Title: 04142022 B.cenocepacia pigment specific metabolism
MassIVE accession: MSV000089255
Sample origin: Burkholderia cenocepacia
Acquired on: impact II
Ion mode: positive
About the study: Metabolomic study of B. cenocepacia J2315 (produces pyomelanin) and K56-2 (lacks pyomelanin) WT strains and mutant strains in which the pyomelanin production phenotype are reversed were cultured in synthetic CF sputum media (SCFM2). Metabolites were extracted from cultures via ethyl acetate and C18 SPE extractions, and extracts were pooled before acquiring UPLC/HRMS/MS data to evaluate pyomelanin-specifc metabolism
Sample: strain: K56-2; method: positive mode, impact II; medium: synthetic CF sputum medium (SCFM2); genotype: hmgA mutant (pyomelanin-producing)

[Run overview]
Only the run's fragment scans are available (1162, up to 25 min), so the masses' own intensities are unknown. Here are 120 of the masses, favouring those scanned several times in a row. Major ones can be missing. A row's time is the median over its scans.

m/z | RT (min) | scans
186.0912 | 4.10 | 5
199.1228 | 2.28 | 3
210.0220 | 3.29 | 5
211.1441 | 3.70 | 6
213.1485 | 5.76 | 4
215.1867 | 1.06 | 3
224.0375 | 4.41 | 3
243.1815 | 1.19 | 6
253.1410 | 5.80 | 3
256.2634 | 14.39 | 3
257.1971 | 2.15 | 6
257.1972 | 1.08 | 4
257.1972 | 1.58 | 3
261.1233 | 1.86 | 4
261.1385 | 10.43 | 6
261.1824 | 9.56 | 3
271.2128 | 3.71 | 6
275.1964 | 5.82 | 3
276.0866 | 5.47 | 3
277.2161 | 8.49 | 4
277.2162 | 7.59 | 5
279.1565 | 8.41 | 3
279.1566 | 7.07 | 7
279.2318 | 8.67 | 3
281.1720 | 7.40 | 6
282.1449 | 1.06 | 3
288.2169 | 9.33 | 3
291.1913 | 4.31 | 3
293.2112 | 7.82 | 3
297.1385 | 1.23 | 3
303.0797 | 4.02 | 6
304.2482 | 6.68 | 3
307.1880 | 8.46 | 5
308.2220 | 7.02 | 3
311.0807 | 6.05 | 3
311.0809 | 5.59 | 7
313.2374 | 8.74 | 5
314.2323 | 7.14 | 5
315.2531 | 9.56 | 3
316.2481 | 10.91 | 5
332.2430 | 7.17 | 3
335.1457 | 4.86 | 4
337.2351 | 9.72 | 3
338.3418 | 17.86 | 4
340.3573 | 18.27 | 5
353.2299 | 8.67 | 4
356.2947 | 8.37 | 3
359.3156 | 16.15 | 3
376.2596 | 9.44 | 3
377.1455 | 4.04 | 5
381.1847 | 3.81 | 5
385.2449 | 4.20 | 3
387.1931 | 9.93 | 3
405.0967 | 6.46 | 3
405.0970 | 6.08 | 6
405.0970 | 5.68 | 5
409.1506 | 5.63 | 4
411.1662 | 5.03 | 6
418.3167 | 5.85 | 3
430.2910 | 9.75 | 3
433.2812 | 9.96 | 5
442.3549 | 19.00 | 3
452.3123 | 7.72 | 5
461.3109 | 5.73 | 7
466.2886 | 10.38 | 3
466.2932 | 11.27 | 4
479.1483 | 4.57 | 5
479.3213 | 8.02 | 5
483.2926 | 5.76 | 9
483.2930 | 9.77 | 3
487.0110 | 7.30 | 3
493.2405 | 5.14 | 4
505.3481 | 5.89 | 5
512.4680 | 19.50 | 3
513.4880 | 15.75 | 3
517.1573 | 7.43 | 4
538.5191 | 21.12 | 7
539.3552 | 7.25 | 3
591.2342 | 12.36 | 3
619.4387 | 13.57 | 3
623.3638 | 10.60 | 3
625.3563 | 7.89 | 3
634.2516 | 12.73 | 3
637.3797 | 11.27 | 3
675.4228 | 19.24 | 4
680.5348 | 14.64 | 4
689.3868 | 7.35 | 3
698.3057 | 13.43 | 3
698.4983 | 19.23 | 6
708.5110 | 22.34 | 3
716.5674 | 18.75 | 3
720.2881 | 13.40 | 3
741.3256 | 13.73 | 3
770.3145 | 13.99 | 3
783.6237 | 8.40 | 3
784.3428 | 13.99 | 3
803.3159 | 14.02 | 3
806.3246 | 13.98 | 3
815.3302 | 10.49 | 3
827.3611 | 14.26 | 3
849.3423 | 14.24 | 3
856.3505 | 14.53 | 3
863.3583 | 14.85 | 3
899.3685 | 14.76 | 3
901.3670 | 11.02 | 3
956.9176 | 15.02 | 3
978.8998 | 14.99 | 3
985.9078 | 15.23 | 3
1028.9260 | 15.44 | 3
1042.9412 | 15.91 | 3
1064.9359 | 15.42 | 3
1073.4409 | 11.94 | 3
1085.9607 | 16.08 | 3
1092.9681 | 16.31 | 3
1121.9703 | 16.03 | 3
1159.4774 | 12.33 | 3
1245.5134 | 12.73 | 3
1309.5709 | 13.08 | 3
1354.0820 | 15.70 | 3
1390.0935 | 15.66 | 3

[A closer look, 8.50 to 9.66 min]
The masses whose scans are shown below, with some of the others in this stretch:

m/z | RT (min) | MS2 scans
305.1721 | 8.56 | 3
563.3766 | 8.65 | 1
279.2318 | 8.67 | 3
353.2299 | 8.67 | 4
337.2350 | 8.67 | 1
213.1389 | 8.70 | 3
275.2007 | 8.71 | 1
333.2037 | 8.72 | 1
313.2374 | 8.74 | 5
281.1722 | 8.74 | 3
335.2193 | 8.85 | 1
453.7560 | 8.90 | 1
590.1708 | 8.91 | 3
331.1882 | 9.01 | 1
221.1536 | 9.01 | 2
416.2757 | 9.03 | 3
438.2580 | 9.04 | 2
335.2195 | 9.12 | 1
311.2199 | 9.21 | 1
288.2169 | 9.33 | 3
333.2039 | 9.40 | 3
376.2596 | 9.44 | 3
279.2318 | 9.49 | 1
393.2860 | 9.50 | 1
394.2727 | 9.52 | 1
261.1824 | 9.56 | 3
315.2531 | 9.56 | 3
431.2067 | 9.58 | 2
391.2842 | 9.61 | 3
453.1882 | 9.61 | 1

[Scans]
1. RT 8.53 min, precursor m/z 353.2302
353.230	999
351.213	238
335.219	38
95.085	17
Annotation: Best ion formula, uncertain: C18H34NaO5+. A better scan would help confirm this.

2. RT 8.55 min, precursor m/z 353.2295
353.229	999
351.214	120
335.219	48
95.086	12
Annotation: Best ion formula, uncertain: C18H34NaO5+.

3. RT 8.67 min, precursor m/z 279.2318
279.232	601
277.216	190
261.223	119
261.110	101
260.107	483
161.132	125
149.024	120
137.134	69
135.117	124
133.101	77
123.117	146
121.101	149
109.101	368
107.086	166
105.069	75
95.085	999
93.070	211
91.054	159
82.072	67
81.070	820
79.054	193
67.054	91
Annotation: Likely the lipid FA 18:3 (C18H30O2, [M+H]+). (p = 0.79).
Peak assignments: 67.054 = C5H7+; 79.054 = C6H7+; 81.070 = C6H9+ (loss of C12H22O2); 91.054 = C7H7+ (loss of C11H24O2); 93.070 = C7H9+ (loss of C11H22O2); 95.085 = C7H11+ (loss of C11H20O2); 105.069 = C8H9+ (loss of C10H22O2); 107.086 = C8H11+ (loss of C10H20O2); 109.101 = C8H13+ (loss of C10H18O2); 121.101 = C9H13+ (loss of C9H18O2); 123.117 = C9H15+ (loss of C9H16O2); 133.101 = C10H13+ (loss of C8H18O2); 135.117 = C10H15+ (loss of C8H16O2); 161.132 = C12H17+ (loss of C6H14O2); 279.232 = precursor

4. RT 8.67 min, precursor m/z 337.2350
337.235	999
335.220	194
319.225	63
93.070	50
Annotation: Best ion formula, uncertain: C18H34NaO4+.

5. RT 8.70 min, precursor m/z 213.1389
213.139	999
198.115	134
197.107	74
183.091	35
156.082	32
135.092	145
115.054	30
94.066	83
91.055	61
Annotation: Likely formula C14H16N2 ([M+H]+, ion C14H17N2+). (p = 0.99). Class: Diazines.
Peak assignments: 91.055 = C7H7+ (loss of C7H10N2); 94.066 = C6H8N+ (loss of C8H9N); 115.054 = C9H7+ (loss of C5H10N2); 135.092 = C8H11N2+ (loss of C6H6); 183.091 = C12H11N2+ (loss of C2H6); 197.107 = C13H13N2+ (loss of CH4); 198.115 = C13H14N2+•; 213.139 = precursor

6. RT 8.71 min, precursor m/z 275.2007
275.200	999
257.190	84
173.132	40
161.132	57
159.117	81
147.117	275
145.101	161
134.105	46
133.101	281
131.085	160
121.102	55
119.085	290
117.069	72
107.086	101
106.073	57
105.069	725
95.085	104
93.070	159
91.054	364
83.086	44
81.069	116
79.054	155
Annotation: The ion is C18H27O2+. (p = 1.00). Class: Fatty Acyls.
Peak assignments: 79.054 = C6H7+ (loss of C12H20O2); 81.069 = C6H9+ (loss of C12H18O2); 83.086 = C6H11+ (loss of C12H16O2); 91.054 = C7H7+ (loss of C11H20O2); 93.070 = C7H9+ (loss of C11H18O2); 95.085 = C7H11+ (loss of C11H16O2); 105.069 = C8H9+ (loss of C10H18O2); 107.086 = C8H11+ (loss of C10H16O2); 117.069 = C9H9+ (loss of C9H18O2); 119.085 = C9H11+ (loss of C9H16O2); 121.102 = C9H13+ (loss of C9H14O2); 131.085 = C10H11+ (loss of C8H16O2); 133.101 = C10H13+ (loss of C8H14O2); 145.101 = C11H13+ (loss of C7H14O2); 147.117 = C11H15+ (loss of C7H12O2); 159.117 = C12H15+ (loss of C6H12O2); 161.132 = C12H17+ (loss of C6H10O2); 173.132 = C13H17+ (loss of C5H10O2); 257.190 = C18H25O+ (loss of H2O); 275.200 = precursor

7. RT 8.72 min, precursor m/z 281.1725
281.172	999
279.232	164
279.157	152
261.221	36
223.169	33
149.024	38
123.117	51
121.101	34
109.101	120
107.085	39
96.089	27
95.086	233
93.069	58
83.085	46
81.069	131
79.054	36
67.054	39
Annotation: Likely formula C14H26O4 ([M+Na]+, ion C14H26NaO4+). (p = 0.96).
Peak assignments: 67.054 = C5H7+; 79.054 = C6H7+; 81.069 = C6H9+; 83.085 = C6H11+ (loss of C8H15NaO4); 93.069 = C7H9+; 95.086 = C7H11+ (loss of C7H15NaO4); 107.085 = C8H11+; 109.101 = C8H13+ (loss of C6H13NaO4); 121.101 = C9H13+; 123.117 = C9H15+ (loss of C5H11NaO4); 223.169 = C14H23O2+; 281.172 = precursor
Ranked candidates for C14H26O4 [M+Na]+: 0.27 Tetradecanedioic acid, O=C(O)CCCCCCCCCCCCC(=O)O; 0.73 not listed

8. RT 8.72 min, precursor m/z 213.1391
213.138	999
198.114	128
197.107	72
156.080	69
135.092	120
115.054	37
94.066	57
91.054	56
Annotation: Likely formula C14H16N2 ([M+H]+, ion C14H17N2+). (p = 0.99). Class: Diazines.
Peak assignments: 91.054 = C7H7+ (loss of C7H10N2); 94.066 = C6H8N+ (loss of C8H9N); 115.054 = C9H7+ (loss of C5H10N2); 135.092 = C8H11N2+ (loss of C6H6); 197.107 = C13H13N2+ (loss of CH4); 213.138 = precursor

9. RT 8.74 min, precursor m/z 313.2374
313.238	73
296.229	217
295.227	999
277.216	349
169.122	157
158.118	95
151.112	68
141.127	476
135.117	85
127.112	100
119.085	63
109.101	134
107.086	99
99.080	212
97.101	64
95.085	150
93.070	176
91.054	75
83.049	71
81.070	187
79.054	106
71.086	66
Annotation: The ion is C18H33O4+. (p = 1.00).
Peak assignments: 71.086 = C5H11+; 79.054 = C6H7+; 81.070 = C6H9+; 83.049 = C5H7O+; 91.054 = C7H7+; 93.070 = C7H9+; 95.085 = C7H11+; 97.101 = C7H13+; 99.080 = C6H11O+; 107.086 = C8H11+; 109.101 = C8H13+; 119.085 = C9H11+; 127.112 = C8H15O+ (loss of C10H18O3); 135.117 = C10H15+ (loss of C8H18O4); 141.127 = C9H17O+ (loss of C9H16O3); 151.112 = C10H15O+ (loss of C8H18O3); 169.122 = C10H17O2+ (loss of C8H16O2); 277.216 = C18H29O2+ (loss of 2 H2O); 295.227 = C18H31O3+ (loss of H2O); 313.238 = precursor

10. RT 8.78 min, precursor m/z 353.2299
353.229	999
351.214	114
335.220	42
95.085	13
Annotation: The ion is C18H34NaO5+.

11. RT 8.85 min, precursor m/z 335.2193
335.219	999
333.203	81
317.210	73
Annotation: The ion is C18H32NaO4+. Another ion of the same compound would help confirm this.

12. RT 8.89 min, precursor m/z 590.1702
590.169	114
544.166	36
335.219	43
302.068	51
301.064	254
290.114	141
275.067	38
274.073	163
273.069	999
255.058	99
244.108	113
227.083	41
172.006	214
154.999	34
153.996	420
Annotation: Best ion formula, uncertain: C29H28N5O7S+. (p = 0.61).
Peak assignments: 153.996 = C6H4NO2S+; 172.006 = C6H6NO3S+; 244.108 = C13H14N3O2+; 255.058 = C14H11N2OS+; 290.114 = C14H16N3O4+; 590.169 = precursor

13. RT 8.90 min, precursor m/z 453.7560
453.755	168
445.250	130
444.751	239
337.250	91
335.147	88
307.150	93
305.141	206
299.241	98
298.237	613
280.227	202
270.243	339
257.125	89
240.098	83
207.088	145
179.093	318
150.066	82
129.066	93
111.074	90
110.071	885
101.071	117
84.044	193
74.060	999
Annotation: Low-mass fragments fit 129.066 C5H9N2O2+, 110.071 C5H8N3+, 101.071 C4H9N2O+, 84.044 C4H6NO+, 74.060 C3H8NO+. Often a marker: 110.071 (histidine immonium), 84.044 (glutamate or glutamine fragment); isomers are possible.

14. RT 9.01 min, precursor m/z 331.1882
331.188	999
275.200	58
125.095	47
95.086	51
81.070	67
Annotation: Best ion formula, uncertain: C18H28NaO4+. (p = 0.55).
Peak assignments: 81.070 = C6H9+; 331.188 = precursor

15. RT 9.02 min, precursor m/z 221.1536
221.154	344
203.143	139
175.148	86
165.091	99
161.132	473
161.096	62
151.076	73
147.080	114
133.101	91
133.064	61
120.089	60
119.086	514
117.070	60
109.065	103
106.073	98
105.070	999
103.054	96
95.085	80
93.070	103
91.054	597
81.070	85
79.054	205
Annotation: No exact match. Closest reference: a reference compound, CC(=CCCC1(C)C2CCC(C2)C1(C)O)C(=O)O ([M+H-H2O]+ 235.1693), shifted by -14.0157 (-CH2). That gives C14H21O2+. Treat the relationship as a lead only.
Peak assignments: 79.054 = C6H7+ (loss of C8H14O2); 81.070 = C6H9+ (loss of C8H12O2); 91.054 = C7H7+ (loss of C7H14O2); 93.070 = C7H9+ (loss of C7H12O2); 95.085 = C7H11+ (loss of C7H10O2); 103.054 = C8H7+ (loss of C6H14O2); 105.070 = C8H9+ (loss of C6H12O2); 109.065 = C7H9O+ (loss of C7H12O); 117.070 = C9H9+ (loss of C5H12O2); 119.086 = C9H11+ (loss of C5H10O2); 133.101 = C10H13+ (loss of C4H8O2); 147.080 = C10H11O+ (loss of C4H10O); 151.076 = C9H11O2+ (loss of C5H10); 161.096 = C11H13O+ (loss of C3H8O); 161.132 = C12H17+ (loss of C2H4O2); 165.091 = C10H13O2+ (loss of C4H8); 175.148 = C13H19+ (loss of CH2O2); 203.143 = C14H19O+ (loss of H2O); 221.154 = precursor

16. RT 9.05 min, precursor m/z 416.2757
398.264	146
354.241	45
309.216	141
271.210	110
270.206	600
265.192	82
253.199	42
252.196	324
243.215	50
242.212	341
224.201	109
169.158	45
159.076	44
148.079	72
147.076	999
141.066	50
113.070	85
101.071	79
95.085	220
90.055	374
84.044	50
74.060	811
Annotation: Likely formula C20H37N3O6 ([M+H]+, ion C20H38N3O6+). (p = 0.99). Class: Carboxylic acids and derivatives.
Peak assignments: 74.060 = C3H8NO+; 84.044 = C4H6NO+; 90.055 = C3H8NO2+; 95.085 = C7H11+; 101.071 = C4H9N2O+; 113.070 = C5H9N2O+; 141.066 = C6H9N2O2+; 147.076 = C5H11N2O3+; 159.076 = C6H11N2O3+; 169.158 = C11H21O+; 224.201 = C14H26NO+ (loss of C6H12N2O5); 242.212 = C14H28NO2+ (loss of C6H10N2O4); 252.196 = C15H26NO2+ (loss of C5H12N2O4); 270.206 = C15H28NO3+ (loss of C5H10N2O3); 309.216 = C17H29N2O3+ (loss of C3H9NO3); 398.264 = C20H36N3O5+ (loss of H2O)

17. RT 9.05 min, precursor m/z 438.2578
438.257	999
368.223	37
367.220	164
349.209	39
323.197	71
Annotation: Appears at about the same time as scan 16, and together they fit one molecule, C20H37N3O6, as [M+H]+ there and [M+Na]+ here. The ion is then C20H37N3NaO6+.
Peak assignments: 323.197 = C17H27N2O4+; 349.209 = C17H30N2NaO4+ (loss of C3H7NO2); 367.220 = C17H32N2NaO5+ (loss of C3H5NO); 438.257 = precursor

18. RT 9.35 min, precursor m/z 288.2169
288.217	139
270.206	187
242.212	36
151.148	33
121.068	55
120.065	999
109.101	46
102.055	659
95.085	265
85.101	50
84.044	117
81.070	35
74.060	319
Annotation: The ion is C15H30NO4+. (p = 1.00).
Peak assignments: 74.060 = C3H8NO+; 84.044 = C4H6NO+; 85.101 = C6H13+; 95.085 = C7H11+ (loss of C8H19NO4); 102.055 = C4H8NO2+ (loss of C11H22O2); 109.101 = C8H13+ (loss of C7H17NO4); 120.065 = C4H10NO3+ (loss of C11H20O); 270.206 = C15H28NO3+ (loss of H2O); 288.217 = precursor

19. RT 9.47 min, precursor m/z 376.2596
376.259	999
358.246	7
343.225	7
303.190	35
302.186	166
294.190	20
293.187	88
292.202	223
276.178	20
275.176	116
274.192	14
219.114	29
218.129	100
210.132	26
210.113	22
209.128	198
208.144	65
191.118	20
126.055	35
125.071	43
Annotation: The ion is C21H34N3O3+. (p = 0.94). Class: Benzene and substituted derivatives.
Peak assignments: 125.071 = C6H9N2O+; 126.055 = C6H8NO2+; 191.118 = C11H15N2O+ (loss of C10H19NO2); 208.144 = C11H18N3O+ (loss of C10H16O2); 209.128 = C11H17N2O2+ (loss of C10H17NO); 210.113 = C11H16NO3+ (loss of C10H18N2); 218.129 = C12H16N3O+ (loss of C9H18O2); 274.192 = C16H24N3O+ (loss of C5H10O2); 275.176 = C16H23N2O2+ (loss of C5H11NO); 292.202 = C16H26N3O2+ (loss of C5H8O); 302.186 = C17H24N3O2+ (loss of C4H10O); 376.259 = precursor

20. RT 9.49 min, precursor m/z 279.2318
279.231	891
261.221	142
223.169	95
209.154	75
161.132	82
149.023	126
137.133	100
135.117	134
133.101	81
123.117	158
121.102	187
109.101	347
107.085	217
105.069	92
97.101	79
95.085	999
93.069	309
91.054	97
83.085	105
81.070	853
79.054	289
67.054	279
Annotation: The ion is C18H31O2+. (p = 1.00).
Peak assignments: 67.054 = C5H7+; 79.054 = C6H7+; 81.070 = C6H9+ (loss of C12H22O2); 83.085 = C6H11+ (loss of C12H20O2); 91.054 = C7H7+ (loss of C11H24O2); 93.069 = C7H9+ (loss of C11H22O2); 95.085 = C7H11+ (loss of C11H20O2); 97.101 = C7H13+ (loss of C11H18O2); 105.069 = C8H9+ (loss of C10H22O2); 107.085 = C8H11+ (loss of C10H20O2); 109.101 = C8H13+ (loss of C10H18O2); 121.102 = C9H13+ (loss of C9H18O2); 123.117 = C9H15+ (loss of C9H16O2); 133.101 = C10H13+ (loss of C8H18O2); 135.117 = C10H15+ (loss of C8H16O2); 137.133 = C10H17+ (loss of C8H14O2); 161.132 = C12H17+ (loss of C6H14O2); 209.154 = C13H21O2+ (loss of C5H10); 223.169 = C14H23O2+ (loss of C4H8); 261.221 = C18H29O+ (loss of H2O); 279.231 = precursor

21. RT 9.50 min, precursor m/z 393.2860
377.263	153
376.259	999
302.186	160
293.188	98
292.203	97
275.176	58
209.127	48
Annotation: [M+NH4]+ of C21H33N3O3; best candidate, uncertain: CC(C)(C)C(=O)Nc1cc(NC(=O)C(C)(C)C)cc(NC(=O)C(C)(C)C)c1. (p = 0.67). Class: Benzene and substituted derivatives.
Peak assignments: 275.176 = C16H23N2O2+ (loss of C5H14N2O); 376.259 = C21H34N3O3+ (loss of NH3)
Ranked candidates for C21H33N3O3 [M+NH4]+: 0.67 CC(C)(C)C(=O)Nc1cc(NC(=O)C(C)(C)C)cc(NC(=O)C(C)(C)C)c1; 0.05 N-[3,5-bis(2-methylbutanoylamino)phenyl]-2-methylbutanamide, CCC(C)C(=O)Nc1cc(NC(=O)C(C)CC)cc(NC(=O)C(C)CC)c1; 0.28 not listed

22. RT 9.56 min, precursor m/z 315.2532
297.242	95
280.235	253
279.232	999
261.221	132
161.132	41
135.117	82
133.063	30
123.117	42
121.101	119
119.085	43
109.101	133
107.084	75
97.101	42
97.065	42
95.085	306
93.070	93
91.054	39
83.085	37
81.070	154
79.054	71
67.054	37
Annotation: The ion is C18H35O4+. (p = 1.00).
Peak assignments: 79.054 = C6H7+; 81.070 = C6H9+; 93.070 = C7H9+; 95.085 = C7H11+; 97.065 = C6H9O+; 97.101 = C7H13+; 107.084 = C8H11+; 109.101 = C8H13+; 119.085 = C9H11+; 121.101 = C9H13+; 123.117 = C9H15+ (loss of C9H20O4); 135.117 = C10H15+; 161.132 = C12H17+; 261.221 = C18H29O+ (loss of 3 H2O); 279.232 = C18H31O2+ (loss of 2 H2O); 297.242 = C18H33O3+ (loss of H2O)

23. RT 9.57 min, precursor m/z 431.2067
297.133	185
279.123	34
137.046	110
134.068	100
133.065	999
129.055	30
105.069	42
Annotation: Likely formula C24H30O7 ([M+H]+, ion C24H31O7+). (p = 0.91). Class: Benzene and substituted derivatives.
Peak assignments: 105.069 = C8H9+; 133.065 = C9H9O+; 297.133 = C15H21O6+ (loss of C9H10O)

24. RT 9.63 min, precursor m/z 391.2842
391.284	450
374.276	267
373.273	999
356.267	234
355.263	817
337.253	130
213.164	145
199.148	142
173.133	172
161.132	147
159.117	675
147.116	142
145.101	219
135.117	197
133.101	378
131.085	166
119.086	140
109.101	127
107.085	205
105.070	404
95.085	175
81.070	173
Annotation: Likely formula C24H38O4 ([M+H]+, ion C24H39O4+). (p = 0.81). Class: Steroids and steroid derivatives.
Peak assignments: 81.070 = C6H9+; 95.085 = C7H11+; 105.070 = C8H9+; 107.085 = C8H11+; 109.101 = C8H13+; 119.086 = C9H11+; 131.085 = C10H11+; 133.101 = C10H13+; 135.117 = C10H15+; 145.101 = C11H13+; 147.116 = C11H15+; 159.117 = C12H15+; 161.132 = C12H17+; 173.133 = C13H17+; 199.148 = C15H19+ (loss of C9H20O4); 213.164 = C16H21+ (loss of C8H18O4); 337.253 = C24H33O+ (loss of 3 H2O); 355.263 = C24H35O2+ (loss of 2 H2O); 373.273 = C24H37O3+ (loss of H2O); 391.284 = precursor
Ranked candidates for C24H38O4 [M+H]+: 0.09 CC(CCC(=O)O)C1CCC2C3CC(=O)C4CC(O)CCC4(C)C3CCC12C; 0.05 3beta,7beta-Dihydroxychol-5-en-24-oic Acid, CC(CCC(=O)O)C1CCC2C3C(O)C=C4CC(O)CCC4(C)C3CCC12C; 0.86 not listed

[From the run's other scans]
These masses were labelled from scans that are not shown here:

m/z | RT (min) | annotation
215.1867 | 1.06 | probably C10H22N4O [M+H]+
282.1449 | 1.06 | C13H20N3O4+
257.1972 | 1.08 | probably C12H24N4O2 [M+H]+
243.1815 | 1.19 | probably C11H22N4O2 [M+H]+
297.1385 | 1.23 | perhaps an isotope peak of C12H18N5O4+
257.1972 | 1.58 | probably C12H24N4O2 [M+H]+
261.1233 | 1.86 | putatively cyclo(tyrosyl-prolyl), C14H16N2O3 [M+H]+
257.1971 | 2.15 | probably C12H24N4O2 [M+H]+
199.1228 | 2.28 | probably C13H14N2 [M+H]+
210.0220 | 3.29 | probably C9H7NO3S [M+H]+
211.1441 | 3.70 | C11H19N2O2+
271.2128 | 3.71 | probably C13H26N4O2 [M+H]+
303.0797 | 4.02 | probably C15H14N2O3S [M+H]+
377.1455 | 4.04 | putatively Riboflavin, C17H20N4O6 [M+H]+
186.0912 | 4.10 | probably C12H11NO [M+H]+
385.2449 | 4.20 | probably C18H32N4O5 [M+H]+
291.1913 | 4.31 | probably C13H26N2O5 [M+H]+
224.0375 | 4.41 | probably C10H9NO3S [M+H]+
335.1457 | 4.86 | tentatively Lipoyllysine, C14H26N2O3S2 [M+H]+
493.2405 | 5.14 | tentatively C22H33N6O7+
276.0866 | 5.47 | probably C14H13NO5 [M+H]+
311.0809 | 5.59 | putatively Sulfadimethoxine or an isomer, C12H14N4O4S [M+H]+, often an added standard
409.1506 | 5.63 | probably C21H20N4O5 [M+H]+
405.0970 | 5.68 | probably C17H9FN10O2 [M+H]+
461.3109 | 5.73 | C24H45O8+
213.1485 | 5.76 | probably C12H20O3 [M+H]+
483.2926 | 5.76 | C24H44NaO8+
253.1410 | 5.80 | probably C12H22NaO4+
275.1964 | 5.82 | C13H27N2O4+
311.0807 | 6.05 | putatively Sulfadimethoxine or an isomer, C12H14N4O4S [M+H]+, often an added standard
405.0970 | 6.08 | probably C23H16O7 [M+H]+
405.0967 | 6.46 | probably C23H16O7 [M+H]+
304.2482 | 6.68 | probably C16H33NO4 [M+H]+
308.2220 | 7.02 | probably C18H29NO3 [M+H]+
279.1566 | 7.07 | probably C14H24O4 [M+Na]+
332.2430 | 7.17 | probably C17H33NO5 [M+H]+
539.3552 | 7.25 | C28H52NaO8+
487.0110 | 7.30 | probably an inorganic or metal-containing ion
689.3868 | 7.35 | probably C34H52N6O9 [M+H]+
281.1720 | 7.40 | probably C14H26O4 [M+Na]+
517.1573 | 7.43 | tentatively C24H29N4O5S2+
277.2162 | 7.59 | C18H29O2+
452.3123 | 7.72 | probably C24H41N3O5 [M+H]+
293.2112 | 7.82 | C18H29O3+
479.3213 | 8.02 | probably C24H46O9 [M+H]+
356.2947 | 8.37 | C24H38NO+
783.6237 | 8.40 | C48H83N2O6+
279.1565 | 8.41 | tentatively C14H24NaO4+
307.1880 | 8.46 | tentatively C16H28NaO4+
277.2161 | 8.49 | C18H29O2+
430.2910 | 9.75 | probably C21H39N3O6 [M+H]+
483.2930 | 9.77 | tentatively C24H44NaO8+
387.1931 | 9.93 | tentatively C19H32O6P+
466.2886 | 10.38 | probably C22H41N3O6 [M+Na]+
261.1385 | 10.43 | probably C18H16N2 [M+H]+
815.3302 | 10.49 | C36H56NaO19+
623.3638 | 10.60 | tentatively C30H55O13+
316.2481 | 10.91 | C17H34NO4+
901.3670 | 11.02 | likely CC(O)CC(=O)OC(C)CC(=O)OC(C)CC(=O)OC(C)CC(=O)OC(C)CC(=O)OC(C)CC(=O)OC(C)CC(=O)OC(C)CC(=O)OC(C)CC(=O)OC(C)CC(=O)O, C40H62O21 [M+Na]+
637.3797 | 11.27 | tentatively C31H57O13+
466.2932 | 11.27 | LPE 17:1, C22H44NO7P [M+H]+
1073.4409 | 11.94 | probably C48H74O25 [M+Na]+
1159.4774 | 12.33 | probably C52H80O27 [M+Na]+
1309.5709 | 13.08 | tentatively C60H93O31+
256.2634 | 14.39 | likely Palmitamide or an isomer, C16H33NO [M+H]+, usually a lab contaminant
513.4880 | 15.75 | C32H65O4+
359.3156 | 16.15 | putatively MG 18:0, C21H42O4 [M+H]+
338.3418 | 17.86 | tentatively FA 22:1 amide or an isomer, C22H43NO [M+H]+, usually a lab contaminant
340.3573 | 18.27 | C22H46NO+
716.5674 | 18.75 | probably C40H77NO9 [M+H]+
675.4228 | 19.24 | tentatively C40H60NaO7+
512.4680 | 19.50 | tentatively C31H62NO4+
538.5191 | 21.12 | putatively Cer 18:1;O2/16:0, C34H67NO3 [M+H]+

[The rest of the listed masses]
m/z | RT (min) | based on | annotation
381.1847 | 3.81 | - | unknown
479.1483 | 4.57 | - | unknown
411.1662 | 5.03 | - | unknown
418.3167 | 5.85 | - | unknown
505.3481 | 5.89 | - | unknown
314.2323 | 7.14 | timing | probably [M+H-H2O]+ of the molecule that gives 332.2430 (C17H33NO5)
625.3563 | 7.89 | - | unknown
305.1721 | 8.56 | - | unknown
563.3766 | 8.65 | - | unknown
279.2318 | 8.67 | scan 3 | likely FA 18:3, C18H30O2 [M+H]+
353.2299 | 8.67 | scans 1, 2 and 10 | tentatively C18H34NaO5+
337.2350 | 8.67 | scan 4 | tentatively C18H34NaO4+
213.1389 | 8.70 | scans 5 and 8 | probably C14H16N2 [M+H]+
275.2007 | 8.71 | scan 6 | C18H27O2+
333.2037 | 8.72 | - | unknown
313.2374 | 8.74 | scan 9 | C18H33O4+
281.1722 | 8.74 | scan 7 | probably C14H26O4 [M+Na]+
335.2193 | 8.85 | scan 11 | probably C18H32NaO4+
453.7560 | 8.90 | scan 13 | unknown
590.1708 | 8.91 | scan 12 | tentatively C29H28N5O7S+
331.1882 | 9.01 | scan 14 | tentatively C18H28NaO4+
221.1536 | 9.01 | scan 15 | C14H21O2+
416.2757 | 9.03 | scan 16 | probably C20H37N3O6 [M+H]+
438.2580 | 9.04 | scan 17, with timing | probably [M+Na]+ of the molecule that gives 416.2757 (C20H37N3O6)
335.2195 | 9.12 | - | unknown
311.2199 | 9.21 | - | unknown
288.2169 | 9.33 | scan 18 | C15H30NO4+
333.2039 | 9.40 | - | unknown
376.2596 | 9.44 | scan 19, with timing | probably [M+H]+ of the molecule that gives 393.2860 (C21H33N3O3), usually a lab contaminant
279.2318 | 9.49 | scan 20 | C18H31O2+
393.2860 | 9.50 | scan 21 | tentatively CC(C)(C)C(=O)Nc1cc(NC(=O)C(C)(C)C)cc(NC(=O)C(C)(C)C)c1, C21H33N3O3 [M+NH4]+, usually a lab contaminant
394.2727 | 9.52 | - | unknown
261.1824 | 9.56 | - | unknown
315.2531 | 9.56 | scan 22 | C18H35O4+
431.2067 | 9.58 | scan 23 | probably C24H30O7 [M+H]+
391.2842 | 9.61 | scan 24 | probably C24H38O4 [M+H]+
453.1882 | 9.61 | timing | probably [M+Na]+ of the molecule that gives 431.2067 (C24H30O7)
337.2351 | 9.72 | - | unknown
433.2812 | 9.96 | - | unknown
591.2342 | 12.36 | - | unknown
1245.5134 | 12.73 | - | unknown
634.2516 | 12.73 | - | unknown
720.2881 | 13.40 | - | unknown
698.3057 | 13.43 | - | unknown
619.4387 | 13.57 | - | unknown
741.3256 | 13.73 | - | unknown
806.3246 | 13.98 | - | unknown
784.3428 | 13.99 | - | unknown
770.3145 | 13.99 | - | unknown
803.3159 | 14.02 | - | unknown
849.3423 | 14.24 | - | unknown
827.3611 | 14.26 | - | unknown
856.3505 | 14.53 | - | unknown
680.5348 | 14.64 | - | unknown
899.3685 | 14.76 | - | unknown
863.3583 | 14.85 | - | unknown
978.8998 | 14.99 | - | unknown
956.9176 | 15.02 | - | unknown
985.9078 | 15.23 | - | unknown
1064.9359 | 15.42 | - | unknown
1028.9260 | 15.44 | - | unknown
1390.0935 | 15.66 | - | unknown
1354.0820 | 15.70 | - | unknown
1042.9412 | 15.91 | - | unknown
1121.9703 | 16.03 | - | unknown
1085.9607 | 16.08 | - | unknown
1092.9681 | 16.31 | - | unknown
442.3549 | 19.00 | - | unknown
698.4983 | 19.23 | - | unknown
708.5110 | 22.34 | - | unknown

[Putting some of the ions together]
- At 7.17 min, 2 masses probably come from one molecule, C17H33NO5: 332.2430 [M+H]+ and 314.2323 [M+H-H2O]+.
- At 9.03 min, 2 masses probably come from one molecule, C20H37N3O6: 416.2757 [M+H]+ and 438.2580 [M+Na]+.
- At 9.50 min, 2 masses probably come from one molecule, tentatively CC(C)(C)C(=O)Nc1cc(NC(=O)C(C)(C)C)cc(NC(=O)C(C)(C)C)c1 (C21H33N3O3), usually a lab contaminant: 393.2860 [M+NH4]+ and 376.2596 [M+H]+.
- At 9.58 min, 2 masses probably come from one molecule, C24H30O7: 431.2067 [M+H]+ and 453.1882 [M+Na]+.